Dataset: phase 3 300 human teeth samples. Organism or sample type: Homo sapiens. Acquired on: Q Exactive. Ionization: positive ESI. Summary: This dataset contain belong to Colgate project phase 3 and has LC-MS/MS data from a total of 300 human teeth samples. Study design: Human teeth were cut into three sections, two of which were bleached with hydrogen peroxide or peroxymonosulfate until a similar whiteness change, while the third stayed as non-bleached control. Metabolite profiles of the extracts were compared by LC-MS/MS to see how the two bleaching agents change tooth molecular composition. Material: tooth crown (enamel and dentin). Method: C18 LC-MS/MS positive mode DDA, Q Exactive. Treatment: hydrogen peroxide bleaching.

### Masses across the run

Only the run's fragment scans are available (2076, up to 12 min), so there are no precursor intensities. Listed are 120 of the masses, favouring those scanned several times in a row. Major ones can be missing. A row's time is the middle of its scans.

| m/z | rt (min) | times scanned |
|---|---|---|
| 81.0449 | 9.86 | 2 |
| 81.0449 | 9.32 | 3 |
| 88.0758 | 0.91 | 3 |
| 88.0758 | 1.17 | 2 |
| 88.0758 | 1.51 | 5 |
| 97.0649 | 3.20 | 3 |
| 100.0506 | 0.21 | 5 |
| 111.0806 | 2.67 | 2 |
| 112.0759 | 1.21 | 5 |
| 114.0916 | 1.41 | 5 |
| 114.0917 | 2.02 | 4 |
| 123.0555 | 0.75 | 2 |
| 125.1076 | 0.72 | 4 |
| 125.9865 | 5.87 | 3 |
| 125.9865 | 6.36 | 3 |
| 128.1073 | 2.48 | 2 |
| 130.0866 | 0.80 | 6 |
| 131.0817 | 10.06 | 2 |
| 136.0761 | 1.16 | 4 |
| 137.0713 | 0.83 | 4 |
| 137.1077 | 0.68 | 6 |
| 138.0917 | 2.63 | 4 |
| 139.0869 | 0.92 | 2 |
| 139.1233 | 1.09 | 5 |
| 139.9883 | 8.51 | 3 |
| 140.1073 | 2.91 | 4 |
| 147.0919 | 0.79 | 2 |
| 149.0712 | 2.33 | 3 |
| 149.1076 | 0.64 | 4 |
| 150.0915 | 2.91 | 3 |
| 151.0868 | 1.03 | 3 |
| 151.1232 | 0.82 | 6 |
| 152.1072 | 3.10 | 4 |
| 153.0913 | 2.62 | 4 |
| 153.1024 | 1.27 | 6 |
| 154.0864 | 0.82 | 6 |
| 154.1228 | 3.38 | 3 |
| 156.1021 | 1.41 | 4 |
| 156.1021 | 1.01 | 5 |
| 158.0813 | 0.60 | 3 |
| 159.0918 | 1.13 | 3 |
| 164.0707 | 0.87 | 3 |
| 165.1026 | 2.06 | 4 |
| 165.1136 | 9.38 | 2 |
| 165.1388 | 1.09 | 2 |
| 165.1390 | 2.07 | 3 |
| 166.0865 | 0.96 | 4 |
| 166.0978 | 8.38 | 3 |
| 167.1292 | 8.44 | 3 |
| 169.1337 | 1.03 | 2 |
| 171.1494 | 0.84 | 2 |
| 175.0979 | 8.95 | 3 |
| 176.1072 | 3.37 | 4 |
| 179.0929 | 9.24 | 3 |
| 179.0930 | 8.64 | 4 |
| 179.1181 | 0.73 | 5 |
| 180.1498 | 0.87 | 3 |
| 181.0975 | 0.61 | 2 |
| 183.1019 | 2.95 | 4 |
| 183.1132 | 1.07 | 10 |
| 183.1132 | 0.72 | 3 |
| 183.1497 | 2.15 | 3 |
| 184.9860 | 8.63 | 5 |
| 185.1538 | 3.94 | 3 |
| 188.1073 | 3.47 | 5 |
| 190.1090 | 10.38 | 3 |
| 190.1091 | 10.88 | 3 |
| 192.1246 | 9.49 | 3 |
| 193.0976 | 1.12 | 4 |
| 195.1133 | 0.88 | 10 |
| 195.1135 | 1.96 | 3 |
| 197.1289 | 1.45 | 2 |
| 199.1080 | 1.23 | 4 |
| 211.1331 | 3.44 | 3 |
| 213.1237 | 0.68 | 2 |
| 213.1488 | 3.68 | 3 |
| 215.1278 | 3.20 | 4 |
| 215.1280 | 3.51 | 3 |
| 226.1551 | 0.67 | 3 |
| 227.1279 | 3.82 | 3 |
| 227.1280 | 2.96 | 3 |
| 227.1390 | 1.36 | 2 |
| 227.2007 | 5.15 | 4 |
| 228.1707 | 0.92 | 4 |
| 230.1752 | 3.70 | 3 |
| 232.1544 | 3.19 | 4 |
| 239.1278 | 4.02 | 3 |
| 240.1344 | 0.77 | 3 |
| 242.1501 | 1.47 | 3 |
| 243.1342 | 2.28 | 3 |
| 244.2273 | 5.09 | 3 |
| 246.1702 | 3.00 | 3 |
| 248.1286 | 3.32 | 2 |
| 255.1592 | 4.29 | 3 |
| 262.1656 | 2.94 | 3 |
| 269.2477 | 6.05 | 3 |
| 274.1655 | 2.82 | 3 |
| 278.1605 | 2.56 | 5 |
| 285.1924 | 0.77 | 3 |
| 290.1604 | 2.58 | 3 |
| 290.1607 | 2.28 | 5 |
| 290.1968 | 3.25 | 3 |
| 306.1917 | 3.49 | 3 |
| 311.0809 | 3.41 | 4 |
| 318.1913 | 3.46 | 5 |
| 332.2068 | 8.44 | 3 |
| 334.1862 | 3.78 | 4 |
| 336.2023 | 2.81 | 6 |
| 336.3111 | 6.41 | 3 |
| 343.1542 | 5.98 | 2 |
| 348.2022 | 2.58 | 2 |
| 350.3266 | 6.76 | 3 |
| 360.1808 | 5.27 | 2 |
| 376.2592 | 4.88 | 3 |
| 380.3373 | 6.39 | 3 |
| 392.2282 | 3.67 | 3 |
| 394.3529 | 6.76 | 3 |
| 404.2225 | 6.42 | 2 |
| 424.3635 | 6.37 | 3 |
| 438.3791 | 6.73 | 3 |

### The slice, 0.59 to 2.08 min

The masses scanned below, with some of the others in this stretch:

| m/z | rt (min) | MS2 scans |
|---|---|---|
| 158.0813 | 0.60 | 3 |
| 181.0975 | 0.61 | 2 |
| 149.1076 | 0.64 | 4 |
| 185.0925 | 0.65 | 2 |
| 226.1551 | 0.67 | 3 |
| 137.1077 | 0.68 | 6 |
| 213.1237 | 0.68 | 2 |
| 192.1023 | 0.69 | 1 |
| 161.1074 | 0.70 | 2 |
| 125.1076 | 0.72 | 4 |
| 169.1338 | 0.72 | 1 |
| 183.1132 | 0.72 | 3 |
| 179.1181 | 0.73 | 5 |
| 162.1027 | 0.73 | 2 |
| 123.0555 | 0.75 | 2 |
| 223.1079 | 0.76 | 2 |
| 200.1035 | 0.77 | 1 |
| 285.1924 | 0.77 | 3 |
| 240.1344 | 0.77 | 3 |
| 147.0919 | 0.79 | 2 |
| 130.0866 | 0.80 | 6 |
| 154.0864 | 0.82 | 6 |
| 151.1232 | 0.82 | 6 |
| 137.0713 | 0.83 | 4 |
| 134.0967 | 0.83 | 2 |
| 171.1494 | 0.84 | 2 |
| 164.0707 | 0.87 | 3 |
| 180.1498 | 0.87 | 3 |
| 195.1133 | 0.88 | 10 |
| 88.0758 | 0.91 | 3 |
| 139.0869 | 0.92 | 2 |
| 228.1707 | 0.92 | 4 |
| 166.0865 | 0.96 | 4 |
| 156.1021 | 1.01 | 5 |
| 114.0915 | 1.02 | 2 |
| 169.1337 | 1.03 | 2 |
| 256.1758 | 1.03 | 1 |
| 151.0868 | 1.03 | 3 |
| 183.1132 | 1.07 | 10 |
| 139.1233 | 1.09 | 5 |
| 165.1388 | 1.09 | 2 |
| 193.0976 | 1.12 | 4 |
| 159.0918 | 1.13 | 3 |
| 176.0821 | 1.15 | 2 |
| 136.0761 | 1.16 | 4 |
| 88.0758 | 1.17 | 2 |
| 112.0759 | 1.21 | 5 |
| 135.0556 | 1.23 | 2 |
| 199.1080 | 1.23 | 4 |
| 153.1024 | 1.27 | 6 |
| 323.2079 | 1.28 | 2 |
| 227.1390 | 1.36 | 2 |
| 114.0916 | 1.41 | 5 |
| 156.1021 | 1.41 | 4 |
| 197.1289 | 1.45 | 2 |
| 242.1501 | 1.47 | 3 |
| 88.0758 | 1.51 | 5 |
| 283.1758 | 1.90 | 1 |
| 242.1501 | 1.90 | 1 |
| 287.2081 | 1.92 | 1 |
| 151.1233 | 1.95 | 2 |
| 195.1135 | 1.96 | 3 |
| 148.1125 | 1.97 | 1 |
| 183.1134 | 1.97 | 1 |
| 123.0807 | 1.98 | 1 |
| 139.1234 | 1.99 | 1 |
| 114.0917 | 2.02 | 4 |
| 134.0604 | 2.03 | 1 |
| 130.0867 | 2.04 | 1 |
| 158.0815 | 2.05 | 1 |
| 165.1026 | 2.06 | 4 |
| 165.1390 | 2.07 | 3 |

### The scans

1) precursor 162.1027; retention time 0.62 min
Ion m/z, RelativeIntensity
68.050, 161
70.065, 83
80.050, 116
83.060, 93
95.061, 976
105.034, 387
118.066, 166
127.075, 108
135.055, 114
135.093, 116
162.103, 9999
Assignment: Composition C9H12N3+; not identified further.
Peak formulas, by exact mass: 162.103 precursor; 135.093 C8H11N2+ (HCN lost); 118.066 C8H8N+ (CH4N2 lost); 95.061 C5H7N2+ (C4H5N lost); 83.060 C4H7N2+ (C5H5N lost); 80.050 C5H6N+ (C4H6N2 lost); 70.065 C4H8N+ (C5H4N2 lost); 68.050 C4H6N+ (C5H6N2 lost)

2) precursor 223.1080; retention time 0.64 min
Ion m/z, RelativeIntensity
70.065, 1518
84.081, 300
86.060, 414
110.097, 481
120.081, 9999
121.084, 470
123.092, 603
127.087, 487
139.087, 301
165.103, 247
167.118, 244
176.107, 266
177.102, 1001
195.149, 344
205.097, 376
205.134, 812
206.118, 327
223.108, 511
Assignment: Composition C11H15N2O3+; not identified further. Class: Carboxylic acids and derivatives.
Peak formulas, by exact mass: 223.108 precursor; 177.102 C10H13N2O+ (CH2O2 lost); 127.087 C6H11N2O+ (C5H4O2 lost); 123.092 C7H11N2+; 120.081 C8H10N+; 110.097 C7H12N+; 86.060 C4H8NO+; 70.065 C4H8N+

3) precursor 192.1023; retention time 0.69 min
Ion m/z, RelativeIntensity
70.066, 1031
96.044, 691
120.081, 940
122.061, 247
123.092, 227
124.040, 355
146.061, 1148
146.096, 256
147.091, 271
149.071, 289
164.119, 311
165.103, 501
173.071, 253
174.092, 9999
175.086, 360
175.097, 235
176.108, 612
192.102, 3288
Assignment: Composition C11H14NO2+; not identified further.
Peak formulas, by exact mass: 192.102 precursor; 174.092 C11H12NO+ (H2O lost); 146.061 C9H8NO+ (C2H6O lost); 120.081 C8H10N+ (C3H4O2 lost); 96.044 C5H6NO+ (C6H8O lost); 70.066 C4H8N+

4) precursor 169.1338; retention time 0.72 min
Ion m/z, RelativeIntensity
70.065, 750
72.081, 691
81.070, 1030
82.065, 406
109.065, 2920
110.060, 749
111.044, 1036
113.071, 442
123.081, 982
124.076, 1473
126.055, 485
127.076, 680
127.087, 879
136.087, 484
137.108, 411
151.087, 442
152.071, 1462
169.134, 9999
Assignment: Composition C9H17N2O+; not identified further. May be an in-source fragment.
Peak formulas, by exact mass: 169.134 precursor; 137.108 C8H13N2+ (CH4O lost); 127.087 C6H11N2O+ (C3H6 lost); 124.076 C7H10NO+ (C2H7N lost); 123.081 C8H11O+ (CH6N2 lost); 113.071 C5H9N2O+ (C4H8 lost); 110.060 C6H8NO+ (C3H9N lost); 109.065 C7H9O+ (C2H8N2 lost); 82.065 C5H8N+ (C4H9NO lost); 81.070 C6H9+ (C3H8N2O lost); 72.081 C4H10N+ (C5H7NO lost); 70.065 C4H8N+ (C5H9NO lost)

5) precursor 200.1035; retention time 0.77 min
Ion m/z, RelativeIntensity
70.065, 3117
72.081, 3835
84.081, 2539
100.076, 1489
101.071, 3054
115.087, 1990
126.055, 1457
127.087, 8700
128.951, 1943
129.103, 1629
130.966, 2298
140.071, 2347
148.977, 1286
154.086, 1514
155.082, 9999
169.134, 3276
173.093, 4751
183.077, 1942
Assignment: C8H14N3O3+; most likely C8H13N3O3 as [M+H]+. No structure assigned.
Peak formulas, by exact mass: 183.077 C8H11N2O3+ (NH3 lost); 173.093 C7H13N2O3+ (HCN lost); 155.082 C7H11N2O2+ (CH3NO lost); 140.071 C7H10NO2+ (CH4N2O lost); 129.103 C6H13N2O+ (C2HNO2 lost); 127.087 C6H11N2O+ (C2H3NO2 lost); 126.055 C6H8NO2+ (C2H6N2O lost); 115.087 C5H11N2O+ (C3H3NO2 lost); 101.071 C4H9N2O+ (C4H5NO2 lost); 100.076 C5H10NO+; 84.081 C5H10N+; 72.081 C4H10N+; 70.065 C4H8N+

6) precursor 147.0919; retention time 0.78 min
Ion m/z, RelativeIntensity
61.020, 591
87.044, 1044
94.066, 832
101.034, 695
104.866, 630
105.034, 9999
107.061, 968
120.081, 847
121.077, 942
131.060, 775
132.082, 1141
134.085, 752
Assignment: Best ion formula, uncertain: C9H11N2+. A better scan would help confirm this. Some main peaks are unassigned, so the spectrum may be mixed.

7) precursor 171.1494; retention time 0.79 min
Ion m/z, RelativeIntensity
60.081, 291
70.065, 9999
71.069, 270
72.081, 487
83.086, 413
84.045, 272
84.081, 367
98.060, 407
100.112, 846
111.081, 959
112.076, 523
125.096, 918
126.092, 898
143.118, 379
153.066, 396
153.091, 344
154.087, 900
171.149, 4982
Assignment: C9H19N2O+; most likely C9H18N2O as [M+H]+. No structure assigned.
Peak formulas, by exact mass: 171.149 precursor; 126.092 C7H12NO+ (C2H7N lost); 125.096 C8H13O+ (CH6N2 lost); 112.076 C6H10NO+ (C3H9N lost); 111.081 C7H11O+ (C2H8N2 lost); 100.112 C6H14N+ (C3H5NO lost); 98.060 C5H8NO+ (C4H11N lost); 83.086 C6H11+ (C3H8N2O lost); 72.081 C4H10N+ (C5H9NO lost); 70.065 C4H8N+

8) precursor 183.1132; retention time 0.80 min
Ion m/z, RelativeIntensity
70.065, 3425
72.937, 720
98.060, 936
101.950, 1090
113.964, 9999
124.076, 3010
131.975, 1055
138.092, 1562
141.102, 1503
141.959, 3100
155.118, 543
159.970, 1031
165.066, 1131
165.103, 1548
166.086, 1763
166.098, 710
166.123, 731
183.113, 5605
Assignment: Best ion formula, uncertain: C9H15N2O2+. A better scan would help confirm this.

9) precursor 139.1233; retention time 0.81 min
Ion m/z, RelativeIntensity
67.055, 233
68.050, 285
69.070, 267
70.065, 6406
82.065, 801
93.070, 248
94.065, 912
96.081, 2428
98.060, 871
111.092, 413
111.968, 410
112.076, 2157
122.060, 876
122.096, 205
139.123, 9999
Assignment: Best ion formula, uncertain: C8H15N2+.
Peak formulas, by exact mass: 139.123 precursor; 111.092 C6H11N2+ (C2H4 lost); 96.081 C6H10N+ (C2H5N lost); 94.065 C6H8N+ (C2H7N lost); 82.065 C5H8N+ (C3H7N lost); 70.065 C4H8N+ (C4H7N lost); 69.070 C5H9+ (C3H6N2 lost); 68.050 C4H6N+ (C4H9N lost)

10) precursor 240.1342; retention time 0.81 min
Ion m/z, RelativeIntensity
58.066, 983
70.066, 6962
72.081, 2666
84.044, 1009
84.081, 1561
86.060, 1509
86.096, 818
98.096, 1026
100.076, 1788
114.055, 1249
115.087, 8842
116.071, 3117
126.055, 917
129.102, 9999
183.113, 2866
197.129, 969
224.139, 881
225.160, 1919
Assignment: Composition C11H18N3O3+; not identified further. A better scan would help confirm this.
Peak formulas, by exact mass: 197.129 C10H17N2O2+ (HNCO lost); 183.113 C9H15N2O2+ (C2H3NO lost); 129.102 C6H13N2O+; 126.055 C6H8NO2+; 116.071 C5H10NO2+; 115.087 C5H11N2O+; 114.055 C5H8NO2+; 100.076 C5H10NO+; 98.096 C6H12N+; 86.096 C5H12N+; 86.060 C4H8NO+; 84.081 C5H10N+; 84.044 C4H6NO+; 72.081 C4H10N+; 70.066 C4H8N+; 58.066 C3H8N+
Ranked candidates for C11H17N3O3 [M+H]+: O=C1CCC(C(=O)NCC(=O)N2CCCC2)N1 (0.17); something else (0.83)

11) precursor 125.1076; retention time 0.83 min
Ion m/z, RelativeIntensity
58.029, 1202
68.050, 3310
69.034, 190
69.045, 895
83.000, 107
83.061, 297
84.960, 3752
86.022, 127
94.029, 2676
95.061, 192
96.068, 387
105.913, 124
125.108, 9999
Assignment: Best ion formula, uncertain: C7H13N2+. A better scan would help confirm this.

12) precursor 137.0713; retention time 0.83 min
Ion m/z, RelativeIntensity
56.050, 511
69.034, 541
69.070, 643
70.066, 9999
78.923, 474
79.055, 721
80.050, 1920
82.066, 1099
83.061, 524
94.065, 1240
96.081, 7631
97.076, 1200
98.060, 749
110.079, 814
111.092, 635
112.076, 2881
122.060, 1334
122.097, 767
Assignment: Best ion formula, uncertain: C7H9N2O+.
Peak formulas, by exact mass: 98.060 C5H8NO+ (C2HN lost); 94.065 C6H8N+ (HNCO lost); 83.061 C4H7N2+ (C3H2O lost); 82.066 C5H8N+ (C2HNO lost); 80.050 C5H6N+ (C2H3NO lost); 79.055 C6H7+ (CH2N2O lost); 70.066 C4H8N+ (C3HNO lost); 69.070 C5H9+ (C2N2O lost); 69.034 C4H5O+ (C3H4N2 lost); 56.050 C3H6N+ (C4H3NO lost)
Ranked candidates for C7H10N2O2 [M+H-H2O]+: Cyclo-prolylglycine, O=C1NCC(=O)N2CCCC12 (0.27); something else (0.73)

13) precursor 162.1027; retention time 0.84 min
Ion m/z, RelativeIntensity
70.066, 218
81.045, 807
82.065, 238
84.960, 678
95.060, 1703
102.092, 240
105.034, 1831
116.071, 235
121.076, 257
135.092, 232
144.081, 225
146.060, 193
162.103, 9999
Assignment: Composition C9H12N3+; not identified further.
Peak formulas, by exact mass: 162.103 precursor; 135.092 C8H11N2+ (HCN lost); 121.076 C7H9N2+ (C2H3N lost); 95.060 C5H7N2+ (C4H5N lost); 82.065 C5H8N+ (C4H4N2 lost); 81.045 C4H5N2+ (C5H7N lost); 70.066 C4H8N+ (C5H4N2 lost)

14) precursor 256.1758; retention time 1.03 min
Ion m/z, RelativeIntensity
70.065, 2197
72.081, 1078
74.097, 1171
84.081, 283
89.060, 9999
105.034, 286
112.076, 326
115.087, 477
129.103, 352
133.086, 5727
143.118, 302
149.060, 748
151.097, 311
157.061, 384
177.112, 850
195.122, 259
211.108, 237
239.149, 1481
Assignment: Composition C10H26NO6+; not identified further.
Peak formulas, by exact mass: 239.149 C10H23O6+ (NH3 lost); 177.112 C8H17O4+; 133.086 C6H13O3+; 89.060 C4H9O2+

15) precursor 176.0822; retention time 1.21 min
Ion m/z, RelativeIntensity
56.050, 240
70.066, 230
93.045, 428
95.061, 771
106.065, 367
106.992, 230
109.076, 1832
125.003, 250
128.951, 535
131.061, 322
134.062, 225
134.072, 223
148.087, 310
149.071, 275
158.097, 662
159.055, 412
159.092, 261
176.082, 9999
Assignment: Composition C9H10N3O+; not identified further.
Peak formulas, by exact mass: 176.082 precursor; 159.055 C9H7N2O+ (NH3 lost); 149.071 C8H9N2O+ (HCN lost); 148.087 C8H10N3+ (CO lost); 134.072 C7H8N3+ (C2H2O lost); 131.061 C8H7N2+ (CH3NO lost); 109.076 C6H9N2+ (C3HNO lost); 106.065 C7H8N+ (C2H2N2O lost); 95.061 C5H7N2+ (C4H3NO lost); 93.045 C5H5N2+ (C4H5NO lost); 56.050 C3H6N+

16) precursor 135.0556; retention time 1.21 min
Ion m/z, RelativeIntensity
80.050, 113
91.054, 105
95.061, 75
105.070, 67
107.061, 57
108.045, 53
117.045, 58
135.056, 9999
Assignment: C7H7N2O+; most likely C7H6N2O as [M+H]+. No structure assigned.
Peak formulas, by exact mass: 135.056 precursor; 117.045 C7H5N2+ (H2O lost); 108.045 C6H6NO+ (HCN lost); 107.061 C6H7N2+ (CO lost); 80.050 C5H6N+ (C2HNO lost)
Ranked candidates for C7H6N2O [M+H]+: imidazo[1,5-a]pyridin-1-ol, Oc1ncn2ccccc12 (0.28); 1H-benzimidazol-5-ol, Oc1ccc2[nH]cnc2c1 (0.11); 6-Amino-benzoxazole, Nc1ccc2ncoc2c1 (0.06); something else (0.55)

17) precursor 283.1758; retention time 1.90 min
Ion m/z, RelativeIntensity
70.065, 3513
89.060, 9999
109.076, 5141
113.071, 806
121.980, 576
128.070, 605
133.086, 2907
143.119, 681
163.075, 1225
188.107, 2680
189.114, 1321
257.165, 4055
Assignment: Fragments with one fitting formula: 133.086 C6H13O3+, 109.076 C6H9N2+, 89.060 C4H9O2+, 70.065 C4H8N+. Often a marker: 133.086 (polyethylene glycol unit), 89.060 (polyethylene glycol unit), 70.065 (proline immonium); isomers are possible.

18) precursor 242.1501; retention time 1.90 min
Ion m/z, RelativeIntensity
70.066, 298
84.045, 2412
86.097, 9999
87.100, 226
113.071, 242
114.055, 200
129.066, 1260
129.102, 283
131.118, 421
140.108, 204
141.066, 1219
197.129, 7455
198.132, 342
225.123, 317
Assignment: Tentatively CC(C)CC1NC(=O)C(CCC(N)=O)NC1=O or a related isomer (C11H19N3O3, [M+H]+).
Peak formulas, by exact mass: 197.129 C10H17N2O2+ (CH3NO lost); 141.066 C6H9N2O2+; 131.118 C6H15N2O+; 129.066 C5H9N2O2+; 86.097 C5H12N+; 84.045 C4H6NO+

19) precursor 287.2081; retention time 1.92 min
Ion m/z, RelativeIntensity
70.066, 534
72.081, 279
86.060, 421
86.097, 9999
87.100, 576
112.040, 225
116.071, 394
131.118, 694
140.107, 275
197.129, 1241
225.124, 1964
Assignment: Best ion formula, uncertain: C13H27N4O3+. The call may need more than this one scan.
Peak formulas, by exact mass: 197.129 C10H17N2O2+ (C3H10N2O lost); 131.118 C6H15N2O+; 86.097 C5H12N+; 86.060 C4H8NO+; 70.066 C4H8N+

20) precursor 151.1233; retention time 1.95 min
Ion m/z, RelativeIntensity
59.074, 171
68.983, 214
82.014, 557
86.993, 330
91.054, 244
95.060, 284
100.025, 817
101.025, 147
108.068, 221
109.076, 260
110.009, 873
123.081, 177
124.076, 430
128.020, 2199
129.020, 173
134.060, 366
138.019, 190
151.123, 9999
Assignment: Best ion formula, uncertain: C9H15N2+. A better scan would help confirm this.

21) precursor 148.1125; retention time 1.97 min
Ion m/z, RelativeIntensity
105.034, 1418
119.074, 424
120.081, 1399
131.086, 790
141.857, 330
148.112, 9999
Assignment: Composition C10H14N+; not identified further.
Peak formulas, by exact mass: 148.112 precursor; 131.086 C10H11+ (NH3 lost); 120.081 C8H10N+ (C2H4 lost); 119.074 C8H9N+•

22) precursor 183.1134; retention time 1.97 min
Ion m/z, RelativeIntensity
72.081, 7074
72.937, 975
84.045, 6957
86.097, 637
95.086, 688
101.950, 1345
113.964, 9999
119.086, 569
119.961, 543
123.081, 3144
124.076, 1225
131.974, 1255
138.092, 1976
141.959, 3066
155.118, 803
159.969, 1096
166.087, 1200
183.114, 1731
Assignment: Best ion formula, uncertain: C9H15N2O2+. A better scan would help confirm this.
Peak formulas, by exact mass: 183.114 precursor; 166.087 C9H12NO2+ (NH3 lost); 155.118 C8H15N2O+ (CO lost); 138.092 C8H12NO+ (CH3NO lost); 124.076 C7H10NO+ (C2H5NO lost); 123.081 C8H11O+ (CH4N2O lost); 95.086 C7H11+ (C2H4N2O2 lost); 86.097 C5H12N+ (C4H3NO2 lost); 84.045 C4H6NO+ (C5H9NO lost); 72.081 C4H10N+

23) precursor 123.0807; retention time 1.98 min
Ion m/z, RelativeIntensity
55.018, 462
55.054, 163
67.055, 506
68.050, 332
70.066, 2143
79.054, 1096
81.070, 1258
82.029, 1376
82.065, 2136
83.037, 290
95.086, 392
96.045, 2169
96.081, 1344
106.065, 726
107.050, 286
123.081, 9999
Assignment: Losses from the precursor: CO to 95.086, C2H2O to 81.070, C5H8 to 55.018. Fragments with one fitting formula: 107.050 C7H7O+, 95.086 C7H11+, 82.065 C5H8N+, 81.070 C6H9+, 79.054 C6H7+, 68.050 C4H6N+, 67.055 C5H7+, 55.054 C4H7+, 55.018 C3H3O+.

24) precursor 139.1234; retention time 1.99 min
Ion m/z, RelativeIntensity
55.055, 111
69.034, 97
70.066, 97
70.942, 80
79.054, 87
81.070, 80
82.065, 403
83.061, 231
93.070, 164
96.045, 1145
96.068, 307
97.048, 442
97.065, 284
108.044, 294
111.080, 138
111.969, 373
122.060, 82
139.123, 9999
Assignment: C8H15N2+; most likely C8H14N2 as [M+H]+. No structure assigned.

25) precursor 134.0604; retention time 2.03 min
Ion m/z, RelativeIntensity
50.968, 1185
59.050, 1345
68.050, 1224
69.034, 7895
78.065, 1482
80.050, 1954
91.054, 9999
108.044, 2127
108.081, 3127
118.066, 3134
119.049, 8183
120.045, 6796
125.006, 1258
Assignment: Composition C8H8NO+; not identified further.
Peak formulas, by exact mass: 120.045 C7H6NO+ (CH2 lost); 108.044 C6H6NO+ (C2H2 lost); 91.054 C7H7+ (HNCO lost); 80.050 C5H6N+ (C3H2O lost); 69.034 C4H5O+ (C4H3N lost); 68.050 C4H6N+ (C4H2O lost)

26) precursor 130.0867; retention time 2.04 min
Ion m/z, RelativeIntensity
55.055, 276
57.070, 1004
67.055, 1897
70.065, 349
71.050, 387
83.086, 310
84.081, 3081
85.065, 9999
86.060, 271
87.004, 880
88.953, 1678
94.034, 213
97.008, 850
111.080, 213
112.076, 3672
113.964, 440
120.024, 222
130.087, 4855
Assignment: C6H12NO2+; most likely C6H11NO2 as [M+H]+. No structure assigned.
Peak formulas, by exact mass: 130.087 precursor; 112.076 C6H10NO+ (H2O lost); 85.065 C5H9O+ (CH3NO lost); 84.081 C5H10N+ (CH2O2 lost); 67.055 C5H7+ (CH5NO2 lost); 57.070 C4H9+ (C2H3NO2 lost)

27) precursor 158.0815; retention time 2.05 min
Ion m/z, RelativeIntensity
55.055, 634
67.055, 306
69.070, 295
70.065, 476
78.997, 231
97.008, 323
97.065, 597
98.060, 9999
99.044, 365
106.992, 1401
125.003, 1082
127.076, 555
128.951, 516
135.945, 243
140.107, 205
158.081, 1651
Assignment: C7H12NO3+; most likely C7H11NO3 as [M+H]+. No structure assigned.
Peak formulas, by exact mass: 158.081 precursor; 98.060 C5H8NO+ (C2H4O2 lost); 97.065 C6H9O+ (CH3NO2 lost); 70.065 C4H8N+ (C3H4O3 lost); 55.055 C4H7+

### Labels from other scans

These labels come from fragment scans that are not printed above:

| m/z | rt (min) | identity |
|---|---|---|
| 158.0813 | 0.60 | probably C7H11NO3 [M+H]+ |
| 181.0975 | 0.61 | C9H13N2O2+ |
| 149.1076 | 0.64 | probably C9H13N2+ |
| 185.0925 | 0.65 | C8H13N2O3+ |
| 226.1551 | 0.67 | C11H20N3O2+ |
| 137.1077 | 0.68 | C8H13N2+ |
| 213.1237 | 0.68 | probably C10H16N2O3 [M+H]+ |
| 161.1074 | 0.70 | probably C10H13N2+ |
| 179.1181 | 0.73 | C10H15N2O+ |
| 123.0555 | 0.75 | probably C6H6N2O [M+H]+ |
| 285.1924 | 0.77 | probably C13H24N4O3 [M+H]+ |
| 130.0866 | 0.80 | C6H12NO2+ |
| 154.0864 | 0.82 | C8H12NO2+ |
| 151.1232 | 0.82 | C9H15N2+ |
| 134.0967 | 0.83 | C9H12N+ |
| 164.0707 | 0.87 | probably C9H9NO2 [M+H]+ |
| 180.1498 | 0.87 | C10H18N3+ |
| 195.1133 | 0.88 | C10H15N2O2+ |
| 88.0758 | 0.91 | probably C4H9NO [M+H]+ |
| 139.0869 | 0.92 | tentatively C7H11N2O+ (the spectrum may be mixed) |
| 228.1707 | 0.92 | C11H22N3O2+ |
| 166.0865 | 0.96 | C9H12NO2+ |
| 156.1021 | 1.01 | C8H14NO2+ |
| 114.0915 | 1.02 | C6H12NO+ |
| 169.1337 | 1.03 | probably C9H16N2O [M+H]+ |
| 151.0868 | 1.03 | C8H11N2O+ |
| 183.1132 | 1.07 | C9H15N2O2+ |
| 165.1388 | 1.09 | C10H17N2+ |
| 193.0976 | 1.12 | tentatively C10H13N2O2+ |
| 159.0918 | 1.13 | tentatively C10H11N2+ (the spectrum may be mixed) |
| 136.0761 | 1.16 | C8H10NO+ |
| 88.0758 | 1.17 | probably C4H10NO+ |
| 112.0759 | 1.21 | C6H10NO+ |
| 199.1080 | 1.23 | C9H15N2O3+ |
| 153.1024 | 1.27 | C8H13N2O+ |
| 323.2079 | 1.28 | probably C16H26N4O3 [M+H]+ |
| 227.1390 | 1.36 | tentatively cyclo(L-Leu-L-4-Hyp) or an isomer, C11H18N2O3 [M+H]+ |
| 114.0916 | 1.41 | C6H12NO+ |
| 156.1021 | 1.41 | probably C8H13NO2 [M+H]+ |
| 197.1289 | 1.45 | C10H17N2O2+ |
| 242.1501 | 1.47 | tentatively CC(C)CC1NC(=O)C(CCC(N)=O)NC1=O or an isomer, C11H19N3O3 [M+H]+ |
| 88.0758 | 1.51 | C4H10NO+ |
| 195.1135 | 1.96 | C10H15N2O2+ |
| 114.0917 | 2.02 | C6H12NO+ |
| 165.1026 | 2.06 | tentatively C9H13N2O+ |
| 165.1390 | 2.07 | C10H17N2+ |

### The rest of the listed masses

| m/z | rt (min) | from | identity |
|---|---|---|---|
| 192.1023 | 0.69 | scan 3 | C11H14NO2+ |
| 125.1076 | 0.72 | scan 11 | tentatively C7H13N2+ |
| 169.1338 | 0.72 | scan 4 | C9H17N2O+ |
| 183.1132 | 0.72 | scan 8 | tentatively C9H15N2O2+ |
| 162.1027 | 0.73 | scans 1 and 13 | C9H12N3+ |
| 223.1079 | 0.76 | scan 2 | C11H15N2O3+ |
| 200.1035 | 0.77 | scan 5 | probably C8H13N3O3 [M+H]+ |
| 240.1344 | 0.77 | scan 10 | probably C11H18N3O3+ |
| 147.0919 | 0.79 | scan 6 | tentatively C9H11N2+ (the spectrum may be mixed) |
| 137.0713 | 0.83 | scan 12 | tentatively C7H9N2O+ |
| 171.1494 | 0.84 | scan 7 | probably C9H18N2O [M+H]+ |
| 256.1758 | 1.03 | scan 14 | C10H26NO6+ |
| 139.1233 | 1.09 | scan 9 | tentatively C8H15N2+ |
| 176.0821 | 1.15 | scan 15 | C9H10N3O+ |
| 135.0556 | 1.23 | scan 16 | probably C7H6N2O [M+H]+ |
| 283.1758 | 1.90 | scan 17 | unknown |
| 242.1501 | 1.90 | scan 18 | tentatively CC(C)CC1NC(=O)C(CCC(N)=O)NC1=O or an isomer, C11H19N3O3 [M+H]+ |
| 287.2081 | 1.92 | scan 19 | tentatively C13H27N4O3+ |
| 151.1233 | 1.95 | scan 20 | tentatively C9H15N2+ |
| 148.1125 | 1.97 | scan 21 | C10H14N+ |
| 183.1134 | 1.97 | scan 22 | tentatively C9H15N2O2+ |
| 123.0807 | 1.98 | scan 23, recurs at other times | unknown (perhaps background, or a peak's tail) |
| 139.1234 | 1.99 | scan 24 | probably C8H14N2 [M+H]+ |
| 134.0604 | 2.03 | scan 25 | C8H8NO+ |
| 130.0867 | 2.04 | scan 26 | probably C6H11NO2 [M+H]+ |
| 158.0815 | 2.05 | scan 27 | probably C7H11NO3 [M+H]+ |